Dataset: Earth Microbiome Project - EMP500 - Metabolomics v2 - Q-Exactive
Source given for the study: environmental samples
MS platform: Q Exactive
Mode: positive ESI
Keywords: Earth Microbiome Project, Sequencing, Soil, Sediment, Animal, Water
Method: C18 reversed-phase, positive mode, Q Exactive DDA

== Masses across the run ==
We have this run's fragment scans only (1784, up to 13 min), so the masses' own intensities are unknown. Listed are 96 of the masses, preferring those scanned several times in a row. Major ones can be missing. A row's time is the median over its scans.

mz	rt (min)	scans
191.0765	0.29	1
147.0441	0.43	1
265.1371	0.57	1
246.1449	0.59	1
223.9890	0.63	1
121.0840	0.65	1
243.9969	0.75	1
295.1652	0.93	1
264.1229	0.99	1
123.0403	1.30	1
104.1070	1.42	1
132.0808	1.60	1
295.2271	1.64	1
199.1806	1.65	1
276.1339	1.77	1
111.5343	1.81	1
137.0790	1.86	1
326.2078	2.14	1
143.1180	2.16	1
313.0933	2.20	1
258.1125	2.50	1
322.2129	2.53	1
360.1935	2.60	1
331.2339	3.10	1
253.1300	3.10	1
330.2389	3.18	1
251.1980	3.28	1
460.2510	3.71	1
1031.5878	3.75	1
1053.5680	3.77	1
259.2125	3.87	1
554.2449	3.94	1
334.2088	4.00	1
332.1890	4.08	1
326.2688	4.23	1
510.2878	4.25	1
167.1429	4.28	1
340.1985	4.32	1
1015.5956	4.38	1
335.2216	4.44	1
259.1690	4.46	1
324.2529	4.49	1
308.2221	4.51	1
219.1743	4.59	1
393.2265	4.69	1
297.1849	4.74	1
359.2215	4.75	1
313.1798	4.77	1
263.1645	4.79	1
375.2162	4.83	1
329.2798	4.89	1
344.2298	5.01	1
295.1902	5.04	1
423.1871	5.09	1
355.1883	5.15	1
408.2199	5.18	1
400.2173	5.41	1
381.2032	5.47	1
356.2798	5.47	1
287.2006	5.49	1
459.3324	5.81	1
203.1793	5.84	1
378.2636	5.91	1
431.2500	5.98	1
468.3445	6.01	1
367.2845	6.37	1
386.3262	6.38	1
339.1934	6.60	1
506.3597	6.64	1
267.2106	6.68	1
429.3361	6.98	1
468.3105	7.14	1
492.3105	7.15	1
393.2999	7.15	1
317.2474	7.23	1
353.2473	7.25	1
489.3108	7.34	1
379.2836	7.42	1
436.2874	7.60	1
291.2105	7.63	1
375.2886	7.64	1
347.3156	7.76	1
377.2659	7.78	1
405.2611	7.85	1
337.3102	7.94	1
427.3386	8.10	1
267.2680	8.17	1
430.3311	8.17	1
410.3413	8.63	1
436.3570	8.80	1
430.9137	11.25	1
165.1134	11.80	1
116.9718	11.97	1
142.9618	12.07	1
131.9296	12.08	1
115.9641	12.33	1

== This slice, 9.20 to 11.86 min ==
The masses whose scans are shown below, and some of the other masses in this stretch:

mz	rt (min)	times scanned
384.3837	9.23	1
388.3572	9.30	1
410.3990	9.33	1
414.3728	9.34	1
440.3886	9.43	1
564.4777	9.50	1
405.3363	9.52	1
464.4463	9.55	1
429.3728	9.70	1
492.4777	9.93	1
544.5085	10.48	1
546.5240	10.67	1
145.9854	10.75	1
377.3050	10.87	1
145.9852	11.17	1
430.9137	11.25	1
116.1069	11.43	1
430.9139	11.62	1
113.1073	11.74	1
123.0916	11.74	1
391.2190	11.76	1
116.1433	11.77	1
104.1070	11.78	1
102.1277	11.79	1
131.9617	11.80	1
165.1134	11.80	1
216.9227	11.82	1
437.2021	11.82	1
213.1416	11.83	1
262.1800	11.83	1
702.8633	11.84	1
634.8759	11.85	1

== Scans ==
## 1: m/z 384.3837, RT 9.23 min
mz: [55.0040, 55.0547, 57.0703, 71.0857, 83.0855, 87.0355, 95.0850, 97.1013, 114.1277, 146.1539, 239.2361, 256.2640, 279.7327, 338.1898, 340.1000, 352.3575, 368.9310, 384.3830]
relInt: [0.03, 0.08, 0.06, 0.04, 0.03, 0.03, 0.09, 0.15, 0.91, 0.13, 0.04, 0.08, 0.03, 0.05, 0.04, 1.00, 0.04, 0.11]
Likely formula C24H49NO2 ([M+H]+, ion C24H50NO2+). (p = 0.99).
Peak assignments: m/z 384.3830 C24H50NO2+ precursor; m/z 352.3575 C23H46NO+; m/z 256.2640 C16H34NO+; m/z 239.2361 C16H31O+; m/z 146.1539 C8H20NO+; m/z 114.1277 C7H16N+; m/z 97.1013 C7H13+; m/z 95.0850 C7H11+; m/z 71.0857 C5H11+; m/z 57.0703 C4H9+; m/z 55.0547 C4H7+

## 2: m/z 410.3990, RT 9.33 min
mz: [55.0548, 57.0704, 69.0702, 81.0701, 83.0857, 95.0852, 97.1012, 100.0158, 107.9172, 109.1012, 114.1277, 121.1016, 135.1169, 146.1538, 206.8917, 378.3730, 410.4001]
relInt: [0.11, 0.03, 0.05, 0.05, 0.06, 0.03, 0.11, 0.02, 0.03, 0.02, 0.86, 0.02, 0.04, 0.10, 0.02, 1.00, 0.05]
Likely formula C26H51NO2 ([M+H]+, ion C26H52NO2+). (p = 0.99).
Peak assignments: m/z 410.4001 C26H52NO2+ precursor; m/z 378.3730 C25H48NO+; m/z 146.1538 C8H20NO+; m/z 114.1277 C7H16N+; m/z 97.1012 C7H13+; m/z 83.0857 C6H11+; m/z 81.0701 C6H9+; m/z 69.0702 C5H9+; m/z 55.0548 C4H7+

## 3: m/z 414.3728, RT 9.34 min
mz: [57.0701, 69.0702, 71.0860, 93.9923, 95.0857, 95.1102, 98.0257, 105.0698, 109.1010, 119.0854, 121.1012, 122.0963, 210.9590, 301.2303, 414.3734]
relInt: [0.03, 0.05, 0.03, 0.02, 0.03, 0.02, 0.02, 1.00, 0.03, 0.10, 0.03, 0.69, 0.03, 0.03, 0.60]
Likely formula C28H47NO ([M+H]+, ion C28H48NO+). (p = 0.92).
Peak assignments: m/z 414.3734 C28H48NO+ precursor; m/z 122.0963 C8H12N+; m/z 119.0854 C9H11+; m/z 105.0698 C8H9+; m/z 69.0702 C5H9+

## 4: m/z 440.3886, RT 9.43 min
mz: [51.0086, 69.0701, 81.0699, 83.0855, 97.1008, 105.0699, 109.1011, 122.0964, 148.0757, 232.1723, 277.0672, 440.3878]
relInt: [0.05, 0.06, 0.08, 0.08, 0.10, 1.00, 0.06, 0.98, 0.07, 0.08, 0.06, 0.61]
Likely formula C30H49NO ([M+H]+, ion C30H50NO+). (p = 0.90).
Peak assignments: m/z 440.3878 C30H50NO+ precursor; m/z 148.0757 C9H10NO+; m/z 122.0964 C8H12N+; m/z 109.1011 C8H13+; m/z 105.0699 C8H9+; m/z 97.1008 C7H13+; m/z 83.0855 C6H11+; m/z 81.0699 C6H9+; m/z 69.0701 C5H9+

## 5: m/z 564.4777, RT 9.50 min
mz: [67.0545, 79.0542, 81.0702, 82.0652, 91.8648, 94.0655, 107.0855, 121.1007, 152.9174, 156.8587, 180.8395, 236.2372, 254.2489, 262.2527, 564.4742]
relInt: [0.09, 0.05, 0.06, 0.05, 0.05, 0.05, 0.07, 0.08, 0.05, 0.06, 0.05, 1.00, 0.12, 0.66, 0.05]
Tentative composition C38H62NO2+. (p = 0.83).
Peak assignments: m/z 564.4742 C38H62NO2+ precursor; m/z 262.2527 C18H32N+; m/z 236.2372 C16H30N+; m/z 121.1007 C9H13+; m/z 107.0855 C8H11+; m/z 94.0655 C6H8N+; m/z 82.0652 C5H8N+; m/z 81.0702 C6H9+; m/z 79.0542 C6H7+; m/z 67.0545 C5H7+

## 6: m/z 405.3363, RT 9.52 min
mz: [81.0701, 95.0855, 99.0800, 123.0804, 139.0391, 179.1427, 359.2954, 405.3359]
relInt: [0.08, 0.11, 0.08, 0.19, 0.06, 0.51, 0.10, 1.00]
Ion formula C26H45O3+; adduct and structure open. (p = 0.96).
Peak assignments: m/z 405.3359 C26H45O3+ precursor; m/z 359.2954 C24H39O2+; m/z 179.1427 C12H19O+; m/z 139.0391 C7H7O3+; m/z 123.0804 C8H11O+; m/z 99.0800 C6H11O+; m/z 95.0855 C7H11+; m/z 81.0701 C6H9+

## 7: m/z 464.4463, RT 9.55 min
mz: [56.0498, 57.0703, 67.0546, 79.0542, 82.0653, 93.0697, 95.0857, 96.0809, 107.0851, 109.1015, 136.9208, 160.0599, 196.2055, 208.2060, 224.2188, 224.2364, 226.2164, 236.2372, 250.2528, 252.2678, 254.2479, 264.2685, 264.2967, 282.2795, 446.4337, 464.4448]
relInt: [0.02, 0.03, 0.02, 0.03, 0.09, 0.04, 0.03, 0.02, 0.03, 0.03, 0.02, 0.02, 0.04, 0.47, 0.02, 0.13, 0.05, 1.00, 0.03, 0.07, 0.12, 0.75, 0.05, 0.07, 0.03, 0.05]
Fragments are those of a ceramide. Mass fits Cer 30:1;O2, C30H59NO3, as [M+H-H2O]+. Only the total of carbons and double bonds is known.
Peak assignments: m/z 464.4448 C30H58NO2+ precursor; m/z 282.2795 C18H36NO+; m/z 264.2685 C18H34N+; m/z 254.2479 C16H32NO+; m/z 252.2678 C17H34N+; m/z 236.2372 C16H30N+; m/z 226.2164 C14H28NO+; m/z 224.2364 C15H30N+; m/z 208.2060 C14H26N+; m/z 82.0653 C5H8N+

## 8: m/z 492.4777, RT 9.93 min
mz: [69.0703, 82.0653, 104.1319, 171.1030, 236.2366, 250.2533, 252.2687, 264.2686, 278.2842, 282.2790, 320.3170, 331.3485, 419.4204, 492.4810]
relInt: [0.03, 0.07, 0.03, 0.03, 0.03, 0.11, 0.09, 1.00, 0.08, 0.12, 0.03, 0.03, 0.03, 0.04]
The fragments point to ceramide: Cer 18:1;O2/14:0, C32H63NO3, [M+H-H2O]+. Double-bond positions are not determined.
Peak assignments: m/z 492.4810 C32H62NO2+ precursor; m/z 282.2790 C18H36NO+; m/z 278.2842 C19H36N+; m/z 264.2686 C18H34N+; m/z 252.2687 C17H34N+; m/z 250.2533 C17H32N+; m/z 82.0653 C5H8N+

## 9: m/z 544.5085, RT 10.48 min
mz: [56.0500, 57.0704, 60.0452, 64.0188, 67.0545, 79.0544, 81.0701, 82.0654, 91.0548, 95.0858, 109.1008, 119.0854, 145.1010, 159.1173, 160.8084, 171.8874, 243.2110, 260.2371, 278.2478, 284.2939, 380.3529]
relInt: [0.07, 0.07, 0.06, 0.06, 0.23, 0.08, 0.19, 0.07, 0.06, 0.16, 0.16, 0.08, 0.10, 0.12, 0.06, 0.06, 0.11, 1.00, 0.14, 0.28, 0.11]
Ion formula C36H66NO2+; adduct and structure open. (p = 0.94).
Peak assignments: m/z 380.3529 C24H46NO2+; m/z 284.2939 C18H38NO+; m/z 278.2478 C18H32NO+; m/z 260.2371 C18H30N+; m/z 243.2110 C18H27+; m/z 159.1173 C12H15+; m/z 145.1010 C11H13+; m/z 119.0854 C9H11+; m/z 109.1008 C8H13+; m/z 95.0858 C7H11+; m/z 91.0548 C7H7+; m/z 82.0654 C5H8N+; m/z 81.0701 C6H9+; m/z 79.0544 C6H7+; m/z 67.0545 C5H7+; m/z 64.0188 C4H2N+; m/z 60.0452 C2H6NO+; m/z 57.0704 C4H9+; m/z 56.0500 C3H6N+

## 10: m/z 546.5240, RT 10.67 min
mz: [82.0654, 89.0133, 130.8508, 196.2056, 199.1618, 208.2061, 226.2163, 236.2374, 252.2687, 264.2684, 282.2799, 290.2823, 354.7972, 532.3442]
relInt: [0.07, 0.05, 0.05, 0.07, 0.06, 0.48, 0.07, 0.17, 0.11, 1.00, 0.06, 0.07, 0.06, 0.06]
Cer 36:2;O2, C36H69NO3, [M+H-H2O]+; ceramide by its class-specific fragments. Sum composition; the individual chains are not resolved.
Peak assignments: m/z 282.2799 C18H36NO+; m/z 264.2684 C18H34N+; m/z 252.2687 C17H34N+; m/z 236.2374 C16H30N+; m/z 226.2163 C14H28NO+; m/z 208.2061 C14H26N+; m/z 196.2056 C13H26N+; m/z 82.0654 C5H8N+

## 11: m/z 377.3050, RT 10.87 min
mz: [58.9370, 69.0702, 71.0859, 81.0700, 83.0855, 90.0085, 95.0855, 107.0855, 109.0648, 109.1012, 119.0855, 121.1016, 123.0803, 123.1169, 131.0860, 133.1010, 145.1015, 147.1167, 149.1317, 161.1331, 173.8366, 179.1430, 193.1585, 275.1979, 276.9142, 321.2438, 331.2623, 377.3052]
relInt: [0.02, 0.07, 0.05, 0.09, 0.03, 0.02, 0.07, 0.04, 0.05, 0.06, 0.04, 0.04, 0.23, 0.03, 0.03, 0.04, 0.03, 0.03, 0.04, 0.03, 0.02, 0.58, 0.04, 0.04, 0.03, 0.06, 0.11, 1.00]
Likely formula C24H40O3 ([M+H]+, ion C24H41O3+). (p = 0.85). Likely class: Fatty Acyls.
Peak assignments: m/z 377.3052 C24H41O3+ precursor; m/z 331.2623 C22H35O2+; m/z 193.1585 C13H21O+; m/z 179.1430 C12H19O+; m/z 161.1331 C12H17+; m/z 149.1317 C11H17+; m/z 147.1167 C11H15+; m/z 145.1015 C11H13+; m/z 133.1010 C10H13+; m/z 131.0860 C10H11+; m/z 123.1169 C9H15+; m/z 123.0803 C8H11O+; m/z 121.1016 C9H13+; m/z 119.0855 C9H11+; m/z 109.1012 C8H13+; m/z 109.0648 C7H9O+; m/z 107.0855 C8H11+; m/z 95.0855 C7H11+; m/z 83.0855 C6H11+; m/z 81.0700 C6H9+; m/z 71.0859 C5H11+; m/z 69.0702 C5H9+
Chance of each structure for C24H40O3 [M+H]+: CCCCCc1oc(C=CCCCCCCCCC(=O)OCC)c(C)c1C (in silico): 0.16; something else: 0.84

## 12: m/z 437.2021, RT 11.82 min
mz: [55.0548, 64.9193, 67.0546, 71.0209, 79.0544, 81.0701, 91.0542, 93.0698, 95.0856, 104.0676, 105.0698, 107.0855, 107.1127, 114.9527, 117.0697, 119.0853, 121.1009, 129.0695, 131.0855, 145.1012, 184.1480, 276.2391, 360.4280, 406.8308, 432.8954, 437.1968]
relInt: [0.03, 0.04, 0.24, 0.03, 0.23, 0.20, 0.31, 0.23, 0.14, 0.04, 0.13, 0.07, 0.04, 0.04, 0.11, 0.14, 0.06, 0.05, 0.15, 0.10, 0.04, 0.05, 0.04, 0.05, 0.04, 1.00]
Tentative formulas, best first: C19H33O11+, score 0.87. The first would be C19H32O11 as [M+H]+. Under C19H33O11+: assigned ions: 145.1012 C11H13+, 131.0855 C10H11+, 129.0695 C10H9+, 121.1009 C9H13+, 119.0853 C9H11+, 117.0697 C9H9+, 107.0855 C8H11+, 105.0698 C8H9+, 95.0856 C7H11+, 93.0698 C7H9+, 91.0542 C7H7+, 81.0701 C6H9+, 79.0544 C6H7+, 67.0546 C5H7+, 55.0548 C4H7+.

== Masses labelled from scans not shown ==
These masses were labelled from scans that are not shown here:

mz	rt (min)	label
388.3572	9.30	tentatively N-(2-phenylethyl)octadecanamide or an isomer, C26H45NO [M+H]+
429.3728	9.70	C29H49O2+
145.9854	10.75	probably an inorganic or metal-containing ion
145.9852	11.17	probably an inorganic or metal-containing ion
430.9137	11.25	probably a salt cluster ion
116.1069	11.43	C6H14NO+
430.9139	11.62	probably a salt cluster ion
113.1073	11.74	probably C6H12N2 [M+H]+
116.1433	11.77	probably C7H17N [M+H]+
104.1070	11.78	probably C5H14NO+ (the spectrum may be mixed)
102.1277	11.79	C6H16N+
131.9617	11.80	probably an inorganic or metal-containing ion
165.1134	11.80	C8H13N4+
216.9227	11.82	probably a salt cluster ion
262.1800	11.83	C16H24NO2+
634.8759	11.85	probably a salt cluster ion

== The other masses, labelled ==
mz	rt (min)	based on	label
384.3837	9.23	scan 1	probably C24H49NO2 [M+H]+
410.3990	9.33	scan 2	probably C26H51NO2 [M+H]+
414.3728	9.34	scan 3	probably C28H47NO [M+H]+
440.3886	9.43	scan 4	probably C30H49NO [M+H]+
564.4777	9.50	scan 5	tentatively C38H62NO2+
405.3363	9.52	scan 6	C26H45O3+
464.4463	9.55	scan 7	Cer 30:1;O2, C30H59NO3 [M+H-H2O]+
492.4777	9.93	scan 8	Cer 18:1;O2/14:0, C32H63NO3 [M+H-H2O]+
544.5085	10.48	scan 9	C36H66NO2+
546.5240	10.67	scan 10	Cer 36:2;O2, C36H69NO3 [M+H-H2O]+
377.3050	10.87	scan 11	probably C24H40O3 [M+H]+
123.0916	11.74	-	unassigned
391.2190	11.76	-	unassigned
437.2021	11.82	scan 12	unassigned
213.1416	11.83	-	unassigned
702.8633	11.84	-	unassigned